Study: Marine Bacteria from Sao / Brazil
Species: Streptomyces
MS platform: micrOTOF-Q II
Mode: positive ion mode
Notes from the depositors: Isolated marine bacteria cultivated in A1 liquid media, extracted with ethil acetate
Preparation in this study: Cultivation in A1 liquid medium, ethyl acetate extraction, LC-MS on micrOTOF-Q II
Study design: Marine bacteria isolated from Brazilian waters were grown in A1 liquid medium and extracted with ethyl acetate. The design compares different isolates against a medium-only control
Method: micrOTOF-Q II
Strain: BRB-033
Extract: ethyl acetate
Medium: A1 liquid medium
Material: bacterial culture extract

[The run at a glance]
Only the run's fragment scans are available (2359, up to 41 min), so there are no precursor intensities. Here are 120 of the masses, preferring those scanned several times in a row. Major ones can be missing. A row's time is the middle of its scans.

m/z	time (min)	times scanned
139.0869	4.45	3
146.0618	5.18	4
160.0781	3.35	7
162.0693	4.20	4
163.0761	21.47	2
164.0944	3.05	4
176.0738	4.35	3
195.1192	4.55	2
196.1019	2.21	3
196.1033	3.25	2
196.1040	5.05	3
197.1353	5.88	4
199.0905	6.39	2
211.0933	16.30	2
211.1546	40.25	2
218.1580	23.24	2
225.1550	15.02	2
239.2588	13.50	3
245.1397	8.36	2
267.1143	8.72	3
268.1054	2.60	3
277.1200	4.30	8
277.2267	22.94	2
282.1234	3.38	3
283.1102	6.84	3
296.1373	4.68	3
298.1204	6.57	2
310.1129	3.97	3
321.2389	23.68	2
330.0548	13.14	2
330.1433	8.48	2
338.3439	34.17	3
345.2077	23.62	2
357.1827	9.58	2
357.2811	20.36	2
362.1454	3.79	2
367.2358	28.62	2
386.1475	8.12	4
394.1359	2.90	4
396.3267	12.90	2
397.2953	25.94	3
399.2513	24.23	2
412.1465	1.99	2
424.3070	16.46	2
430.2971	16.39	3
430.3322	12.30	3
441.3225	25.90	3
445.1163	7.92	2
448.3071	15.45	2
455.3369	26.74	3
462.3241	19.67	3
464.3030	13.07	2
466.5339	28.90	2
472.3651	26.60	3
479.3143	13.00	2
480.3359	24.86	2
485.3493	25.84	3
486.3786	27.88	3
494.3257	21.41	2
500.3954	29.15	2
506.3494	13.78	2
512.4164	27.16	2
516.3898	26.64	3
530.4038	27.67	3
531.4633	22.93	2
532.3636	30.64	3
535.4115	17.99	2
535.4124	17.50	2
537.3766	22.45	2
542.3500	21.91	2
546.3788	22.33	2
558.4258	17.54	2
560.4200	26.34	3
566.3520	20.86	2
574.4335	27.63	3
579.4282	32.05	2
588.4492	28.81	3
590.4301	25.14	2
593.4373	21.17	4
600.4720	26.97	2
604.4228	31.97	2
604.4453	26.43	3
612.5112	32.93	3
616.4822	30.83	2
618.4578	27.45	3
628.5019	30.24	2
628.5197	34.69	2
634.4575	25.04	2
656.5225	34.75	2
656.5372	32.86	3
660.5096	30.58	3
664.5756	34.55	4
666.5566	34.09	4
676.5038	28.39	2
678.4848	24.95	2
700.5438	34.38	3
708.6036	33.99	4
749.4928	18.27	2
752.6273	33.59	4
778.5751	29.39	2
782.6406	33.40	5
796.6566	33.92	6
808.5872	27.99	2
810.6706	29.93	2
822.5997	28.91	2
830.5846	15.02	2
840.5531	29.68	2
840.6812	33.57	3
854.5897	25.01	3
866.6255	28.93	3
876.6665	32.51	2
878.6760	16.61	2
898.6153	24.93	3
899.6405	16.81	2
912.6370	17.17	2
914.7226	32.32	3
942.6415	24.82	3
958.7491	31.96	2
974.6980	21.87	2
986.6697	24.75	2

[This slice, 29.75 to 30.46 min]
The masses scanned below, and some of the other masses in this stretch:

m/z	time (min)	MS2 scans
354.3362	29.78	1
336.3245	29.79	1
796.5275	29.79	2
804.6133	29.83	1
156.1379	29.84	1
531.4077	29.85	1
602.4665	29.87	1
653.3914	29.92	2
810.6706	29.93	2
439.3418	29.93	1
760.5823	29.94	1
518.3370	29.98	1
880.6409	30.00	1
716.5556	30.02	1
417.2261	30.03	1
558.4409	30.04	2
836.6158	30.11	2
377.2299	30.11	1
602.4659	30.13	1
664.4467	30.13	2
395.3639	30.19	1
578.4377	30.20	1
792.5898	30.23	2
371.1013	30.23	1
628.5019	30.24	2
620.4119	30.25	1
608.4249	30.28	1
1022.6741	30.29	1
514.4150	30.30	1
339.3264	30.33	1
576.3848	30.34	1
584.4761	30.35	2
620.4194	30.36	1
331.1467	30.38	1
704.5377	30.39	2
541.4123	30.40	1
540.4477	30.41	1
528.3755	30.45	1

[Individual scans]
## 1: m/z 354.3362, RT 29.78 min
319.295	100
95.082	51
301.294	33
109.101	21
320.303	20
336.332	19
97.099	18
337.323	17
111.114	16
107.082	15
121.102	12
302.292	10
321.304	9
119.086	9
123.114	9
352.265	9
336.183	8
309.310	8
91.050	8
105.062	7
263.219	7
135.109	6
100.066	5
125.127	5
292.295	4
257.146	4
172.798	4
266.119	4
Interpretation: Neutral losses: H2O + NH3 to 319.295. Fragments with one fitting formula: 121.102 C9H13+, 97.099 C7H13+.

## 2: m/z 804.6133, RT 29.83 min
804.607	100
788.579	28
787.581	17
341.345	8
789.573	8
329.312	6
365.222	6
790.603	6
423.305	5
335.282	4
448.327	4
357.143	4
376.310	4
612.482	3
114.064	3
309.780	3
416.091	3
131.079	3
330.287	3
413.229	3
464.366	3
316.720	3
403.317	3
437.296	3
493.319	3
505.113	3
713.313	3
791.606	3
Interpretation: Neutral losses: NH3 to 787.581. Fragments with one fitting formula: 131.079 C5H11N2O2+.

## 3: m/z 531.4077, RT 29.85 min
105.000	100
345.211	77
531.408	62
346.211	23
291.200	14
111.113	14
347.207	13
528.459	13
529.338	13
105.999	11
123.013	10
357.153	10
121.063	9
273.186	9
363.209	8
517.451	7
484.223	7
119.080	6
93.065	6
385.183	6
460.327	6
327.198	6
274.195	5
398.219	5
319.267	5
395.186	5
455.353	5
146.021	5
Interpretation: Likely formula C30H58O5S ([M+H]+, ion C30H59O5S+). Class: Carboxylic acids and derivatives.
Candidates for C30H58O5S [M+H]+, with the chance of each: 0.29 Didodecyl 3,3'-sulphinylbispropionate, CCCCCCCCCCCCOC(=O)CC[S+]([O-])CCC(=O)OCCCCCCCCCCCC | 0.09 CCCCCCCCCCCCOC(=O)CCSCCC(=O)OCCCCCCC(O)CCCCC | 0.62 other
Assigned peaks: m/z 531.408 C30H59O5S+ (precursor) | m/z 455.353 C27H51O3S+ loss of C3H8O2 | m/z 345.211 C18H33O4S+ | m/z 319.267 C18H39O2S+ | m/z 291.200 C15H31O3S+ | m/z 121.063 C8H9O+ | m/z 105.000 C3H5O2S+

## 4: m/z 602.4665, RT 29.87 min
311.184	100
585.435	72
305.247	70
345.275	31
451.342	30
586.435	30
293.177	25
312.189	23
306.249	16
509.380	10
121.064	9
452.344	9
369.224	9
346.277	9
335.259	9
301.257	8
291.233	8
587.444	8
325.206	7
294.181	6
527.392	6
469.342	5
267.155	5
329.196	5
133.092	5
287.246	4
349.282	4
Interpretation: Ion formula probably C33H64NO8+.
Assigned peaks: m/z 585.435 C33H61O8+ loss of NH3 | m/z 527.392 C30H55O7+ loss of C3H9NO | m/z 509.380 C30H53O6+ | m/z 329.196 C17H29O6+ | m/z 311.184 C17H27O5+ | m/z 305.247 C20H33O2+ | m/z 291.233 C19H31O2+ | m/z 267.155 C15H23O4+ | m/z 121.064 C8H9O+

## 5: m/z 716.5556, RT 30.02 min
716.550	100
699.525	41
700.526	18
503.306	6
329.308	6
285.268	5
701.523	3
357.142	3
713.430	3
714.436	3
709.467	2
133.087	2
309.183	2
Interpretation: Likely formula C36H74O12 ([M+NH4]+, ion C36H78NO12+). Class: Organooxygen compounds. This scan alone may not settle the call.
Candidates for C36H74O12 [M+NH4]+, with the chance of each: 0.42 CCCCCCCCCCCCCCOCCOCCOCCOCCOCCOCCOCCOCCOCCOCCOCCO | 0.58 other
Assigned peaks: m/z 716.550 C36H78NO12+ (precursor) | m/z 699.525 C36H75O12+ loss of NH3 | m/z 503.306 C22H47O12+ | m/z 309.183 C21H25O2+

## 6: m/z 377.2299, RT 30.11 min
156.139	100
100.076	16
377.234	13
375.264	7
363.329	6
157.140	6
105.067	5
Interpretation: Candidate ion formulas, none certain: C17H33N2O7+ 0.11.

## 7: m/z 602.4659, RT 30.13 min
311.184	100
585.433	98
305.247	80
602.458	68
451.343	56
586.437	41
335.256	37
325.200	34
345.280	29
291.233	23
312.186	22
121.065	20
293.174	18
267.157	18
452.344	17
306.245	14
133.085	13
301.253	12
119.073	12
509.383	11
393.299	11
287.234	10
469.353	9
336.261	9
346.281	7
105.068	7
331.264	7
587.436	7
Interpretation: Ion formula probably C33H64NO8+.
Assigned peaks: m/z 602.458 C33H64NO8+ (precursor) | m/z 585.433 C33H61O8+ loss of NH3 | m/z 509.383 C30H53O6+ | m/z 469.353 C27H49O6+ | m/z 331.264 C22H35O2+ | m/z 325.200 C18H29O5+ | m/z 311.184 C17H27O5+ | m/z 305.247 C20H33O2+ | m/z 301.253 C21H33O+ | m/z 293.174 C17H25O4+ | m/z 291.233 C19H31O2+ | m/z 287.234 C20H31O+ | m/z 267.157 C15H23O4+ | m/z 121.065 C8H9O+ | m/z 105.068 C8H9+

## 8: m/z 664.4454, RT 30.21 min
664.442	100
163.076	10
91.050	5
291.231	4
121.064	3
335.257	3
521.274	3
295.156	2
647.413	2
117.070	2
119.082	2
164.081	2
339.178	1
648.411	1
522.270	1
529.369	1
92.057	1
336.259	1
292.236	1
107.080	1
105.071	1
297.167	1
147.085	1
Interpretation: Ion formula probably C37H62NO9+.
Assigned peaks: m/z 664.442 C37H62NO9+ (precursor) | m/z 648.411 C36H58NO9+ loss of CH4 | m/z 647.413 C37H59O9+ loss of NH3 | m/z 522.270 C27H40NO9+ | m/z 521.274 C28H41O9+ | m/z 339.178 C18H27O6+ | m/z 335.257 C21H35O3+ | m/z 297.167 C16H25O5+ | m/z 291.231 C19H31O2+ | m/z 163.076 C10H11O2+ | m/z 121.064 C8H9O+ | m/z 117.070 C9H9+ | m/z 105.071 C8H9+

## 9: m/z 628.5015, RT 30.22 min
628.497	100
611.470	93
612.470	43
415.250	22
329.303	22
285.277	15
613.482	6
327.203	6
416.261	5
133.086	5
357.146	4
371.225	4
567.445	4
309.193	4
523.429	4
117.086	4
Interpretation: Ion formula probably C32H70NO10+. Class: Organooxygen compounds.
Assigned peaks: m/z 628.497 C32H70NO10+ (precursor) | m/z 612.470 C31H66NO10+ loss of CH4 | m/z 611.470 C32H67O10+ loss of NH3 | m/z 567.445 C30H63O9+ loss of C2H7NO | m/z 415.250 C18H39O10+ | m/z 371.225 C16H35O9+ | m/z 329.303 C20H41O3+ | m/z 285.277 C18H37O2+ | m/z 133.086 C6H13O3+

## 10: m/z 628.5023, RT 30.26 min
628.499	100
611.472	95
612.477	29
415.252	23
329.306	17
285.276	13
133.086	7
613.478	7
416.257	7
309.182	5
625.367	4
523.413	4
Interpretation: Tentatively CCCCCCCCCCCCCCOCCOCCOCCOCCOCCOCCOCCOCCOCCO or a related isomer (C32H66O10, [M+NH4]+). Class: Organooxygen compounds.
Assigned peaks: m/z 628.499 C32H70NO10+ (precursor) | m/z 611.472 C32H67O10+ loss of NH3 | m/z 523.413 C28H59O8+ | m/z 415.252 C18H39O10+ | m/z 329.306 C20H41O3+ | m/z 285.276 C18H37O2+ | m/z 133.086 C6H13O3+

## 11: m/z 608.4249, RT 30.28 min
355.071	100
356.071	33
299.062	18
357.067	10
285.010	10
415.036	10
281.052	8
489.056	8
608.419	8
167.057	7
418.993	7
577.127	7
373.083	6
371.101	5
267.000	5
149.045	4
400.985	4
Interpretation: Reads as siloxane background ion.

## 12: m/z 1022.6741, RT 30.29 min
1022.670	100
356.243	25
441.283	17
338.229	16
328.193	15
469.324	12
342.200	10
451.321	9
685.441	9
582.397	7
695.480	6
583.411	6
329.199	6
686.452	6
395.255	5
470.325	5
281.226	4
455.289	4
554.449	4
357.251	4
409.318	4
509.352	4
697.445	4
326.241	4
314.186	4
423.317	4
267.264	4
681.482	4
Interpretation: Likely Surfactin B, CC(C)CCCCCCCCC1CC(=O)NC(CCC(=O)O)C(=O)NC(CC(C)C)C(=O)NC(CC(C)C)C(=O)NC(C(C)C)C(=O)NC(CC(=O)O)C(=O)NC(CC(C)C)C(=O)NC(CC(C)C)C(=O)O1 or a close isomer (C52H91N7O13, [M+H]+). Class: Peptidomimetics.
Candidates for C52H91N7O13 [M+H]+, with the chance of each: 0.41 Surfactin B, CC(C)CCCCCCCCC1CC(=O)NC(CCC(=O)O)C(=O)NC(CC(C)C)C(=O)NC(CC(C)C)C(=O)NC(C(C)C)C(=O)NC(CC(=O)O)C(=O)NC(CC(C)C)C(=O)NC(CC(C)C)C(=O)O1 | 0.05 Surfactin, CCCCCCCCCCCC1CC(=O)NC(CCC(=O)O)C(=O)NC(CC(C)C)C(=O)NC(CC(C)C)C(=O)NC(C(C)C)C(=O)NC(CC(=O)O)C(=O)NC(CC(C)C)C(=O)NC(CC(C)C)C(=O)O1 | 0.54 other
Assigned peaks: m/z 1022.670 C52H92N7O13+ (precursor) | m/z 267.264 C18H35O+

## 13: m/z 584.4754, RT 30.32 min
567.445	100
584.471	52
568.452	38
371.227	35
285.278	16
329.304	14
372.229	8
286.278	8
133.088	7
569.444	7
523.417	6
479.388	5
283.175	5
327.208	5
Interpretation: Tentatively CCCCCCCCCCCCCCOCCOCCOCCOCCOCCOCCOCCOCCO or a related isomer (C30H62O9, [M+NH4]+). Class: Organooxygen compounds.
Assigned peaks: m/z 584.471 C30H66NO9+ (precursor) | m/z 567.445 C30H63O9+ loss of NH3 | m/z 523.417 C28H59O8+ loss of C2H7NO | m/z 479.388 C26H55O7+ | m/z 371.227 C16H35O9+ | m/z 285.278 C18H37O2+ | m/z 283.175 C12H27O7+

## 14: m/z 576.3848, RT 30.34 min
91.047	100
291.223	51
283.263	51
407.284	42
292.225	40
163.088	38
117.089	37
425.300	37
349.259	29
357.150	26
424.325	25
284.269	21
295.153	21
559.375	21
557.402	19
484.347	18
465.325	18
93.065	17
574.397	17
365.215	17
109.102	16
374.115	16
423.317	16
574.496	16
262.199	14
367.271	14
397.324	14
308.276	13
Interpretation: Ion formula probably C33H54NO7+. This scan alone may not settle the call.

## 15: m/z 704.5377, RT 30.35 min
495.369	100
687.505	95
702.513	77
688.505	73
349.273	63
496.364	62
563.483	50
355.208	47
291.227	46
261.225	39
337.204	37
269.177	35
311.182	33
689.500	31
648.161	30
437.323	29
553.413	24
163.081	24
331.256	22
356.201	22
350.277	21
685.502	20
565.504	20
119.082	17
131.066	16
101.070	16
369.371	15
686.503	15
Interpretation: Neutral losses: NH3 to 687.505. Fragments with one fitting formula: 101.070 C4H9N2O+.

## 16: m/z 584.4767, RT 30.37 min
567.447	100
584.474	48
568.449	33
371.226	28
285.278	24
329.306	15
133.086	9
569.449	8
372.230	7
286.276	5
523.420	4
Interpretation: Tentatively CCCCCCCCCCCCCCOCCOCCOCCOCCOCCOCCOCCOCCO or a related isomer (C30H62O9, [M+NH4]+). Class: Organooxygen compounds.
Assigned peaks: m/z 584.474 C30H66NO9+ (precursor) | m/z 567.447 C30H63O9+ loss of NH3 | m/z 523.420 C28H59O8+ loss of C2H7NO | m/z 371.226 C16H35O9+ | m/z 285.278 C18H37O2+ | m/z 133.086 C6H13O3+

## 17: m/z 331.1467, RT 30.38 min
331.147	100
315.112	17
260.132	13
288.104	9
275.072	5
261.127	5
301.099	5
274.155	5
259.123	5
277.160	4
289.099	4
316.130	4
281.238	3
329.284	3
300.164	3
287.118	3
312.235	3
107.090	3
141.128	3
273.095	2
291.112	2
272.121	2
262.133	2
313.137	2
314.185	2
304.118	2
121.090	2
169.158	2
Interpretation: Neutral losses: C3H6 to 289.099. Candidate ion formulas, none certain: C18H20FN2O3+ 0.57. If right, neutral C18H19FN2O3, [M+H]+. If C18H20FN2O3+: fragments: 315.112 C17H16FN2O3+, 301.099 C16H14FN2O3+, 291.112 C15H16FN2O3+, 289.099 C15H14FN2O3+, 288.104 C16H15FNO3+, 287.118 C16H16FN2O2+, 261.127 C16H18FO2+.

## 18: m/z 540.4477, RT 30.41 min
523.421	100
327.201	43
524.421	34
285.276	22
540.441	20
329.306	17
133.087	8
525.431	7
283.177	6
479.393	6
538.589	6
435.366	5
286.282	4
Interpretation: Tentatively CCCCCCCCCCCCCCOCCOCCOCCOCCOCCOCCOCCO or a related isomer (C28H58O8, [M+NH4]+).
Assigned peaks: m/z 540.441 C28H62NO8+ (precursor) | m/z 523.421 C28H59O8+ loss of NH3 | m/z 479.393 C26H55O7+ loss of C2H7NO | m/z 435.366 C24H51O6+ | m/z 327.201 C14H31O8+ | m/z 285.276 C18H37O2+

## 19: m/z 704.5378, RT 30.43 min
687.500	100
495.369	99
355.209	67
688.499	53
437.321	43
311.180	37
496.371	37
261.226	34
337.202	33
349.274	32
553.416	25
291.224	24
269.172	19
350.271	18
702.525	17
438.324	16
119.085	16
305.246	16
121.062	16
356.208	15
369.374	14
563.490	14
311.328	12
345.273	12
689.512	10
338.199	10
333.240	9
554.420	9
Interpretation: Neutral losses: NH3 to 687.500. Fragments with one fitting formula: 119.085 C9H11+.

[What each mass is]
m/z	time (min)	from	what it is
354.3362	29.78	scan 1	unassigned
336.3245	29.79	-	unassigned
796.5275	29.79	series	likely a PEG-type polymer or detergent, in a series with steps of C2H4O
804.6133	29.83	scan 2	unassigned
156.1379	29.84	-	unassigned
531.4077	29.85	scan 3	probably C30H58O5S [M+H]+
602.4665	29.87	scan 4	tentatively C33H64NO8+, in a PEG-type series, so probably a contaminant
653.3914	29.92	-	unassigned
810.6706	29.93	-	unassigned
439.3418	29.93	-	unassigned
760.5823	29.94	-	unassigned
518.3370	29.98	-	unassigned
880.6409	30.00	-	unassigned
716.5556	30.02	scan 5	probably C36H74O12 [M+NH4]+
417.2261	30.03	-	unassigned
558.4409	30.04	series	likely a PEG-type polymer or detergent, in a series with steps of C2H4O
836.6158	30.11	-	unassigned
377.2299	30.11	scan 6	unassigned
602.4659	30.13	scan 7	tentatively C33H64NO8+, in a PEG-type series, so probably a contaminant
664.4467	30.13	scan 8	tentatively C37H62NO9+, in a PEG-type series, so probably a contaminant
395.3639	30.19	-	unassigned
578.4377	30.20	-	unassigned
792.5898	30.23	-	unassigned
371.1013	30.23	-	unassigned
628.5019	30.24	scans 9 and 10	tentatively CCCCCCCCCCCCCCOCCOCCOCCOCCOCCOCCOCCOCCOCCO or an isomer, C32H66O10 [M+NH4]+, usually a lab contaminant
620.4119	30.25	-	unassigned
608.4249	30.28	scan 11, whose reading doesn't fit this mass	unassigned
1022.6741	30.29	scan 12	likely Surfactin B or an isomer, C52H91N7O13 [M+H]+
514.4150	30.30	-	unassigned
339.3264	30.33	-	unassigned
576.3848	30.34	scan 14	tentatively C33H54NO7+
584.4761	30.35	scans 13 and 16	tentatively CCCCCCCCCCCCCCOCCOCCOCCOCCOCCOCCOCCOCCO or an isomer, C30H62O9 [M+NH4]+, usually a lab contaminant
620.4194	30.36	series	likely a PEG-type polymer or detergent, in a series with steps of C2H4O
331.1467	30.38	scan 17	unassigned
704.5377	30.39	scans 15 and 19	unassigned
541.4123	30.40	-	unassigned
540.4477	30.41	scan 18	tentatively CCCCCCCCCCCCCCOCCOCCOCCOCCOCCOCCOCCO or an isomer, C28H58O8 [M+NH4]+, usually a lab contaminant
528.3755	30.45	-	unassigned